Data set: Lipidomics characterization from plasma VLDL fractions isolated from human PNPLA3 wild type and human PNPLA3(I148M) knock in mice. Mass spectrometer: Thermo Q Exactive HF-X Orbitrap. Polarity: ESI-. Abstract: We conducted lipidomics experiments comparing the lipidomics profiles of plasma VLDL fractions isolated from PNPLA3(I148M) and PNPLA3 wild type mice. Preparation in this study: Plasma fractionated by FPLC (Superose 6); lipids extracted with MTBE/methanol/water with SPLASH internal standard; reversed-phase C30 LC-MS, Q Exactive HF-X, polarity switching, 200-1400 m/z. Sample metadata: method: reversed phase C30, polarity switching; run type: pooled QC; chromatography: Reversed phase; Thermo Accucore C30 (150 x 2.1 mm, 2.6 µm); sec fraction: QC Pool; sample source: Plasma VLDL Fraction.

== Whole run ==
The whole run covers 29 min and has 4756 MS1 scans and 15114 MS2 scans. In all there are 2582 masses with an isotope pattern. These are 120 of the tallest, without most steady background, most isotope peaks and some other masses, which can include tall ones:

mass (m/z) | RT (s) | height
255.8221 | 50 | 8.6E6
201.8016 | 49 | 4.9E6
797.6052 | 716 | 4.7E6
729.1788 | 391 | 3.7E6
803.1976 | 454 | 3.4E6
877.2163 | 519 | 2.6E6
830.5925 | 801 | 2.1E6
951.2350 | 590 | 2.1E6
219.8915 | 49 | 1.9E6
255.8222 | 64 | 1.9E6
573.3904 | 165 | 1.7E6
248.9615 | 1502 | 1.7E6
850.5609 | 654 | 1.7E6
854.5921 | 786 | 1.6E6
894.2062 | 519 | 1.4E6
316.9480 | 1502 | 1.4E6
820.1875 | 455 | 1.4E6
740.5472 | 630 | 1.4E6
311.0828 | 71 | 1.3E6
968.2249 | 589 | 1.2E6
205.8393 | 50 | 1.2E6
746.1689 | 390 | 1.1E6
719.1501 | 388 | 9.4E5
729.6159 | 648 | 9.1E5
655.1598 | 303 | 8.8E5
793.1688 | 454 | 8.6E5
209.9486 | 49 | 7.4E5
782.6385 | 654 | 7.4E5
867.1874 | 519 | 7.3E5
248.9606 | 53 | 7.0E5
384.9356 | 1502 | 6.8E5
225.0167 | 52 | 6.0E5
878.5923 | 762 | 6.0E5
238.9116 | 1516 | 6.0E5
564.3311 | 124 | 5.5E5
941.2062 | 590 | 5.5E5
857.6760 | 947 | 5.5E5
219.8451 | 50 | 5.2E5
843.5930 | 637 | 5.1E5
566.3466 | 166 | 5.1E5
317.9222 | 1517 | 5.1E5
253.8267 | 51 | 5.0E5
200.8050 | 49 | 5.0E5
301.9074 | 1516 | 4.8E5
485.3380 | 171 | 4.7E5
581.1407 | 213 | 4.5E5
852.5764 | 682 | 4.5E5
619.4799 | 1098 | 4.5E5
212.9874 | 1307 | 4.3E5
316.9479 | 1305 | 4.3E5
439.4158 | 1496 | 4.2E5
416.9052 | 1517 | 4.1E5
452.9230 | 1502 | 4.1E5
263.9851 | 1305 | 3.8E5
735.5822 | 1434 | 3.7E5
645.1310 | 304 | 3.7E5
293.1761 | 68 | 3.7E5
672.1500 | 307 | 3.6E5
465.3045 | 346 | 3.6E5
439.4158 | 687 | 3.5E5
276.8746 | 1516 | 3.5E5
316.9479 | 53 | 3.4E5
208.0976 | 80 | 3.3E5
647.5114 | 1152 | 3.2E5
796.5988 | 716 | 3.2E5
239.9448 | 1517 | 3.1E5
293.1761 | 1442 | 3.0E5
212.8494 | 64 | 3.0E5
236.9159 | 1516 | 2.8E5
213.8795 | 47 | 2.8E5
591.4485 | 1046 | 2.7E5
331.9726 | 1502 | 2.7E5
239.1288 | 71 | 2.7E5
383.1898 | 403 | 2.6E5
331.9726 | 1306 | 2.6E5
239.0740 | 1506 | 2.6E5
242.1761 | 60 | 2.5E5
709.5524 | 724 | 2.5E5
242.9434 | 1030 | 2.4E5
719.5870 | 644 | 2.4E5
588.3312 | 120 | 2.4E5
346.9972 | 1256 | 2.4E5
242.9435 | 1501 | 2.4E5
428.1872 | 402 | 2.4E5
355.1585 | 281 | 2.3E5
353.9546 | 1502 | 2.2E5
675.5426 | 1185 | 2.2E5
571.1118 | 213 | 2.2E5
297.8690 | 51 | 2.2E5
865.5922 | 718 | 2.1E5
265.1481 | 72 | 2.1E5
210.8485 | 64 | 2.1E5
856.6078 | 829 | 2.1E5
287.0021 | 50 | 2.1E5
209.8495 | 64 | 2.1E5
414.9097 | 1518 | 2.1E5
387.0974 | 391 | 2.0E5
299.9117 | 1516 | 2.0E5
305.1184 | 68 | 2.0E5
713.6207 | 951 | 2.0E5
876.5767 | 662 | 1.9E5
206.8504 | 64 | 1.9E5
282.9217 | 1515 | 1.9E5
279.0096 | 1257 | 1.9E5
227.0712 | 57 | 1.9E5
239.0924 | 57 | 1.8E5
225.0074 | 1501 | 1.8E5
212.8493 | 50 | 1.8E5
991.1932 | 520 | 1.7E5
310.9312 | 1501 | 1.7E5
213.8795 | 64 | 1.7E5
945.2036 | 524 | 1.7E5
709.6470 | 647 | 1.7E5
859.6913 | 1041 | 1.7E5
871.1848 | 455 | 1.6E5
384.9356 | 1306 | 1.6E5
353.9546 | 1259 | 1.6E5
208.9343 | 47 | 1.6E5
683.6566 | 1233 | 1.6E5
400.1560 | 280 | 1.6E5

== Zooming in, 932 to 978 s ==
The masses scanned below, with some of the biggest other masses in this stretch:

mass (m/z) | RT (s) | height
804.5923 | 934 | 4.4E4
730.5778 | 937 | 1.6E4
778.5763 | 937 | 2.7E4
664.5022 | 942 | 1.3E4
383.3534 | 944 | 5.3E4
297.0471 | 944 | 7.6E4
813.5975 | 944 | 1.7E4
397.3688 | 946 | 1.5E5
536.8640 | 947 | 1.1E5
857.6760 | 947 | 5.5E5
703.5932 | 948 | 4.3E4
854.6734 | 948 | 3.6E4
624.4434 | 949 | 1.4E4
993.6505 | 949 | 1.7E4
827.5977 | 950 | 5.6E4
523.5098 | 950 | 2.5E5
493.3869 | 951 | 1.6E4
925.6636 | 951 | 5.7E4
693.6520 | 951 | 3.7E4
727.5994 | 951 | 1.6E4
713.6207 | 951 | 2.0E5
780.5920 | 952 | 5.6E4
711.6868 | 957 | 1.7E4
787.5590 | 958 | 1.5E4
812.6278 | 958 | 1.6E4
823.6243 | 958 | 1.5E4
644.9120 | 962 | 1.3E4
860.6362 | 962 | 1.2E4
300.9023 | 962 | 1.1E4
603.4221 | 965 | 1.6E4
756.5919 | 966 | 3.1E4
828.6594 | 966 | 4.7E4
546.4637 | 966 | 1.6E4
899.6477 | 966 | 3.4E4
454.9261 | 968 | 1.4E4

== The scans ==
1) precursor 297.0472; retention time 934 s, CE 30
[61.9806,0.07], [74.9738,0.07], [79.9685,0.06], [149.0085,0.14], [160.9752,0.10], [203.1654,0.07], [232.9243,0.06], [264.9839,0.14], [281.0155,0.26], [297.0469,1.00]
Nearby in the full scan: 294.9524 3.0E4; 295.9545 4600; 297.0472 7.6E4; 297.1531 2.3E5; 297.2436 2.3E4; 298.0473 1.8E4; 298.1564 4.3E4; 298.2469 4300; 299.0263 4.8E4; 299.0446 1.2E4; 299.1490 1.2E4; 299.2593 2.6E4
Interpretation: Reads as inorganic or metal-containing ion. The spectrum may be mixed.

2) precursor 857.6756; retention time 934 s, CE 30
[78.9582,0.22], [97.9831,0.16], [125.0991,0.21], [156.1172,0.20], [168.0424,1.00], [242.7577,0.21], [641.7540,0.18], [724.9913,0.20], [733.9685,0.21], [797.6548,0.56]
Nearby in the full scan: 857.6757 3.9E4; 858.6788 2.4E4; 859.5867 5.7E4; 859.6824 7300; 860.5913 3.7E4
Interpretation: Fragments are those of a sphingomyelin. Mass fits SM 42:2;O2, C47H93N2O6P, as [M+HCOO]-. Sum composition; the individual chains are not resolved.
Fragment ions: 797.6548 = C46H90N2O6P- | 168.0424 = C4H11NO4P- | 78.9582 = O3P-

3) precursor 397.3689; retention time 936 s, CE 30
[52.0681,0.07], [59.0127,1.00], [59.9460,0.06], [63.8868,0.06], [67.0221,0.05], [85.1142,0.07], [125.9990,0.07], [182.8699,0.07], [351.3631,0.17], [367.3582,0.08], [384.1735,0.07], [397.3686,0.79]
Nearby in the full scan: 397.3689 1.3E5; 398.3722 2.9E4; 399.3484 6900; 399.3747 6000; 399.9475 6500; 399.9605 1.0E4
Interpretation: Composition C25H49O3-; not identified further.

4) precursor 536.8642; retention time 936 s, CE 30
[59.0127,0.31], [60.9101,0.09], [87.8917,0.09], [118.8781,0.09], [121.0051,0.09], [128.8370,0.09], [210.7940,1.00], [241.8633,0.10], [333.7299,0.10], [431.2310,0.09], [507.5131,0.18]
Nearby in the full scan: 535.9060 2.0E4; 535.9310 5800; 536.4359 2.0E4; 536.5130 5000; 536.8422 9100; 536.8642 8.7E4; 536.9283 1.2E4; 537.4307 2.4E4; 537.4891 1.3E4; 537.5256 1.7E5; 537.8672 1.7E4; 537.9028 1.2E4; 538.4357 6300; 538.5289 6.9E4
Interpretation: Reads as inorganic or metal-containing ion.

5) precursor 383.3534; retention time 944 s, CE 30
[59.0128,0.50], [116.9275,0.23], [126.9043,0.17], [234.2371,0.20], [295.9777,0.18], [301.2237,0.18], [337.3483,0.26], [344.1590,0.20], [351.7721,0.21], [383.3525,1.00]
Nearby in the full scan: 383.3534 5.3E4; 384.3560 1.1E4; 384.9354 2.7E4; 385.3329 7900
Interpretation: Ion formula probably C24H47O3-.

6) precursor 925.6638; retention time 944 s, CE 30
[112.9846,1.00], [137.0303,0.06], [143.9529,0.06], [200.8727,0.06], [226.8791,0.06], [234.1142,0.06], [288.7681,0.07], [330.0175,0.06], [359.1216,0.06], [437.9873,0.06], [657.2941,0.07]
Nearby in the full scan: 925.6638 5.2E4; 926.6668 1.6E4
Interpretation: Elutes with scan 2, and the two masses fit one molecule, C47H93N2O6P, as [M+HCOO]- there and [M+HCOO+HCOONa]- here. So this ion is probably C49H95N2NaO10P-.
Fragment ions: 112.9846 = C2H2NaO4-

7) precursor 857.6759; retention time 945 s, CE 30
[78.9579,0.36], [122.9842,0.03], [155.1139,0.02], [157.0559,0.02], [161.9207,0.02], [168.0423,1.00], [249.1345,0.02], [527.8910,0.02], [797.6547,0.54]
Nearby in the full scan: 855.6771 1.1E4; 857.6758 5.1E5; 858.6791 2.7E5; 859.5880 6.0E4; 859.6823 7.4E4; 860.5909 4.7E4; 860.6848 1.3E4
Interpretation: sphingomyelin; SM 42:2;O2; C47H93N2O6P; [M+HCOO]-. Only the total of carbons and double bonds is known.
Fragment ions: 797.6547 = C46H90N2O6P- | 168.0423 = C4H11NO4P- | 78.9579 = O3P-

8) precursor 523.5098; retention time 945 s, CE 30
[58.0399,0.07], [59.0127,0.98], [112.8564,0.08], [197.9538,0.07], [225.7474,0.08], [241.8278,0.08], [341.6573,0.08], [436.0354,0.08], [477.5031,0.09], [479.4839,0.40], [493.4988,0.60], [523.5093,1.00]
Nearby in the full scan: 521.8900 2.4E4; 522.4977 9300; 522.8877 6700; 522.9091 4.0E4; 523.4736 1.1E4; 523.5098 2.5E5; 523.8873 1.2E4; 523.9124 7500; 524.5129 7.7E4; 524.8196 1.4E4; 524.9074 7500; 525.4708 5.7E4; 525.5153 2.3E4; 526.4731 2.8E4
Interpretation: Composition C34H67O3-; not identified further.

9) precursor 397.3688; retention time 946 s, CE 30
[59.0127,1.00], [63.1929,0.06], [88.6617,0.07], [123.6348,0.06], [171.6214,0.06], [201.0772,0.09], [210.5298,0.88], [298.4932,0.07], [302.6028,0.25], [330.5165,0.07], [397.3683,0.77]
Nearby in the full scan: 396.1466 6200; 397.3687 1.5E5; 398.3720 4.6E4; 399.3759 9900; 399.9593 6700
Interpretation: Composition C25H49O3-; not identified further. A better scan would help confirm this.

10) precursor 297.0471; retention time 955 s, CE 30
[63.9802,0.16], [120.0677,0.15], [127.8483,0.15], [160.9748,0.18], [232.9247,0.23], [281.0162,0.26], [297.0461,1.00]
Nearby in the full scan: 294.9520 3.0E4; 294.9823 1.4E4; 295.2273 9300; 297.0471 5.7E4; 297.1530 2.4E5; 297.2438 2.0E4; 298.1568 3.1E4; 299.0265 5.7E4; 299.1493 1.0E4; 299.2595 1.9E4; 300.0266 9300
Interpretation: Reads as inorganic or metal-containing ion. The spectrum may be mixed.

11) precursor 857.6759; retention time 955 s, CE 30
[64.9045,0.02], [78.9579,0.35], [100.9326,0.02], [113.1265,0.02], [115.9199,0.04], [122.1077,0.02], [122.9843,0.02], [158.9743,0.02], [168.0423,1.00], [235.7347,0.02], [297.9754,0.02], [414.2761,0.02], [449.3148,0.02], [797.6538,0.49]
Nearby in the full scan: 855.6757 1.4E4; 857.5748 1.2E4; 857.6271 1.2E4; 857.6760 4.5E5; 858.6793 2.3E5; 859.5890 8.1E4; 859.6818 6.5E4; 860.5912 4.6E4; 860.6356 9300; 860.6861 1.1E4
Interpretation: SM 42:2;O2, C47H93N2O6P, [M+HCOO]-; sphingomyelin by its class-specific fragments. Only the total of carbons and double bonds is known.
Fragment ions: 797.6538 = C46H90N2O6P- | 168.0423 = C4H11NO4P- | 78.9579 = O3P-

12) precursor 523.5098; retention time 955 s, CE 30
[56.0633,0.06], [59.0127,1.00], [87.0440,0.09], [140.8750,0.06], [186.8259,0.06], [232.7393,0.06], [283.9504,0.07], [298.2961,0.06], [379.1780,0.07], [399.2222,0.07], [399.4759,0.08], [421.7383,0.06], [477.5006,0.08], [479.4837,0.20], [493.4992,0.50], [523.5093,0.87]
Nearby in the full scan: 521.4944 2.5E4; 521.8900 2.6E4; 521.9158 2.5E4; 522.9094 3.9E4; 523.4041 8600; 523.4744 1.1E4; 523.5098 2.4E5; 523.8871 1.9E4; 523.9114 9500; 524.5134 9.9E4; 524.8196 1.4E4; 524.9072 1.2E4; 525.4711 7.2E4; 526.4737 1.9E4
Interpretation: Composition C34H67O3-; not identified further.

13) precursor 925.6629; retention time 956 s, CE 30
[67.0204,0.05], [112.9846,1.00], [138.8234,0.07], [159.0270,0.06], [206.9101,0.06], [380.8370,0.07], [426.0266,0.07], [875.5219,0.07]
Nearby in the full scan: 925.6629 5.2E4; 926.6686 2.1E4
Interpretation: This mass peaks at the same time as that of scan 2, and the two masses fit one molecule, C47H93N2O6P, as [M+HCOO]- there and [M+HCOO+HCOONa]- here. That would make the ion C49H95N2NaO10P-.
Fragment ions: 159.0270 = C4H8NaO5- | 112.9846 = C2H2NaO4-

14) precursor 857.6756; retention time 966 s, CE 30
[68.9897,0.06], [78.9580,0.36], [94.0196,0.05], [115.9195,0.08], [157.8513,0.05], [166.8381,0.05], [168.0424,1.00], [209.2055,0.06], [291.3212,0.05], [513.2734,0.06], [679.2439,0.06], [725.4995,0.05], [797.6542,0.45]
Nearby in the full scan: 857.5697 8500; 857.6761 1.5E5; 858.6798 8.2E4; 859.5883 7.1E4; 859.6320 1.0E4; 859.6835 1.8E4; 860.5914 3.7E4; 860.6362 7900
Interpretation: SM 42:2;O2, C47H93N2O6P, [M+HCOO]-; sphingomyelin by its class-specific fragments. Sum composition; the individual chains are not resolved.
Fragment ions: 797.6542 = C46H90N2O6P- | 168.0424 = C4H11NO4P- | 78.9580 = O3P-

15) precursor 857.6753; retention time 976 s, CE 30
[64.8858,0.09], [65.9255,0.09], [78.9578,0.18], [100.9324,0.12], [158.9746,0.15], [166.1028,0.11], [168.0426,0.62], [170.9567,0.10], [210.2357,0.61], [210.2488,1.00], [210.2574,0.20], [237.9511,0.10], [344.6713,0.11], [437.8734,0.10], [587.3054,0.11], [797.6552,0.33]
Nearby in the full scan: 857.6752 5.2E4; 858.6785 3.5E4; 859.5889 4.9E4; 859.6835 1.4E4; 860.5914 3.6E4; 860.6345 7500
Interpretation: Lipid: SM 42:2;O2 (C47H93N2O6P, [M+HCOO]-). Only the total of carbons and double bonds is known.
Fragment ions: 168.0426 = C4H11NO4P-

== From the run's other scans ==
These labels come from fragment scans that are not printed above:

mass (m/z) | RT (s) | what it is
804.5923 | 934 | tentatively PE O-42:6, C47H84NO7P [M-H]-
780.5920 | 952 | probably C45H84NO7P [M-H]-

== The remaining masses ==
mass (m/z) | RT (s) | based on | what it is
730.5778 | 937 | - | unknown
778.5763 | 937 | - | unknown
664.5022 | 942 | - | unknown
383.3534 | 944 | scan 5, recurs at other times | tentatively C24H47O3- (perhaps background, or a peak's tail)
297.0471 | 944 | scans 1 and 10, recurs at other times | probably an inorganic or metal-containing ion (perhaps background, or a peak's tail)
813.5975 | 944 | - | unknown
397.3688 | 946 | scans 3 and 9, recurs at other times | probably C25H49O3- (perhaps background, or a peak's tail)
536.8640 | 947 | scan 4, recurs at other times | probably an inorganic or metal-containing ion (perhaps background, or a peak's tail)
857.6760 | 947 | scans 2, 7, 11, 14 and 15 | SM 42:2;O2, C47H93N2O6P [M+HCOO]-
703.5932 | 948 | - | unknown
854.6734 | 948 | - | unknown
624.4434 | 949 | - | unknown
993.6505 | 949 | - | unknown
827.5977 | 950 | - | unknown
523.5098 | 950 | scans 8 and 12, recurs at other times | probably C34H67O3- (perhaps background, or a peak's tail)
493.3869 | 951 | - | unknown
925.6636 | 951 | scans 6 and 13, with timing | probably [M+HCOO+HCOONa]- of the molecule that gives 857.6760 (SM 42:2;O2)
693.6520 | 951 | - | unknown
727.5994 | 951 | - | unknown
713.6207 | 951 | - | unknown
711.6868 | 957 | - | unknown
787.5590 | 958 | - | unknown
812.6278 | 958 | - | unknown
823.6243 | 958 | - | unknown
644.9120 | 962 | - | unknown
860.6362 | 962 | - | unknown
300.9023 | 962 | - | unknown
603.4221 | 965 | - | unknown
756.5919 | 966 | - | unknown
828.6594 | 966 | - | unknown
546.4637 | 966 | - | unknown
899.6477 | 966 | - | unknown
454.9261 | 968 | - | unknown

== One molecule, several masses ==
- At 947 s, 2 masses probably come from one molecule, SM 42:2;O2 (C47H93N2O6P): 857.6760 [M+HCOO]- and 925.6636 [M+HCOO+HCOONa]-.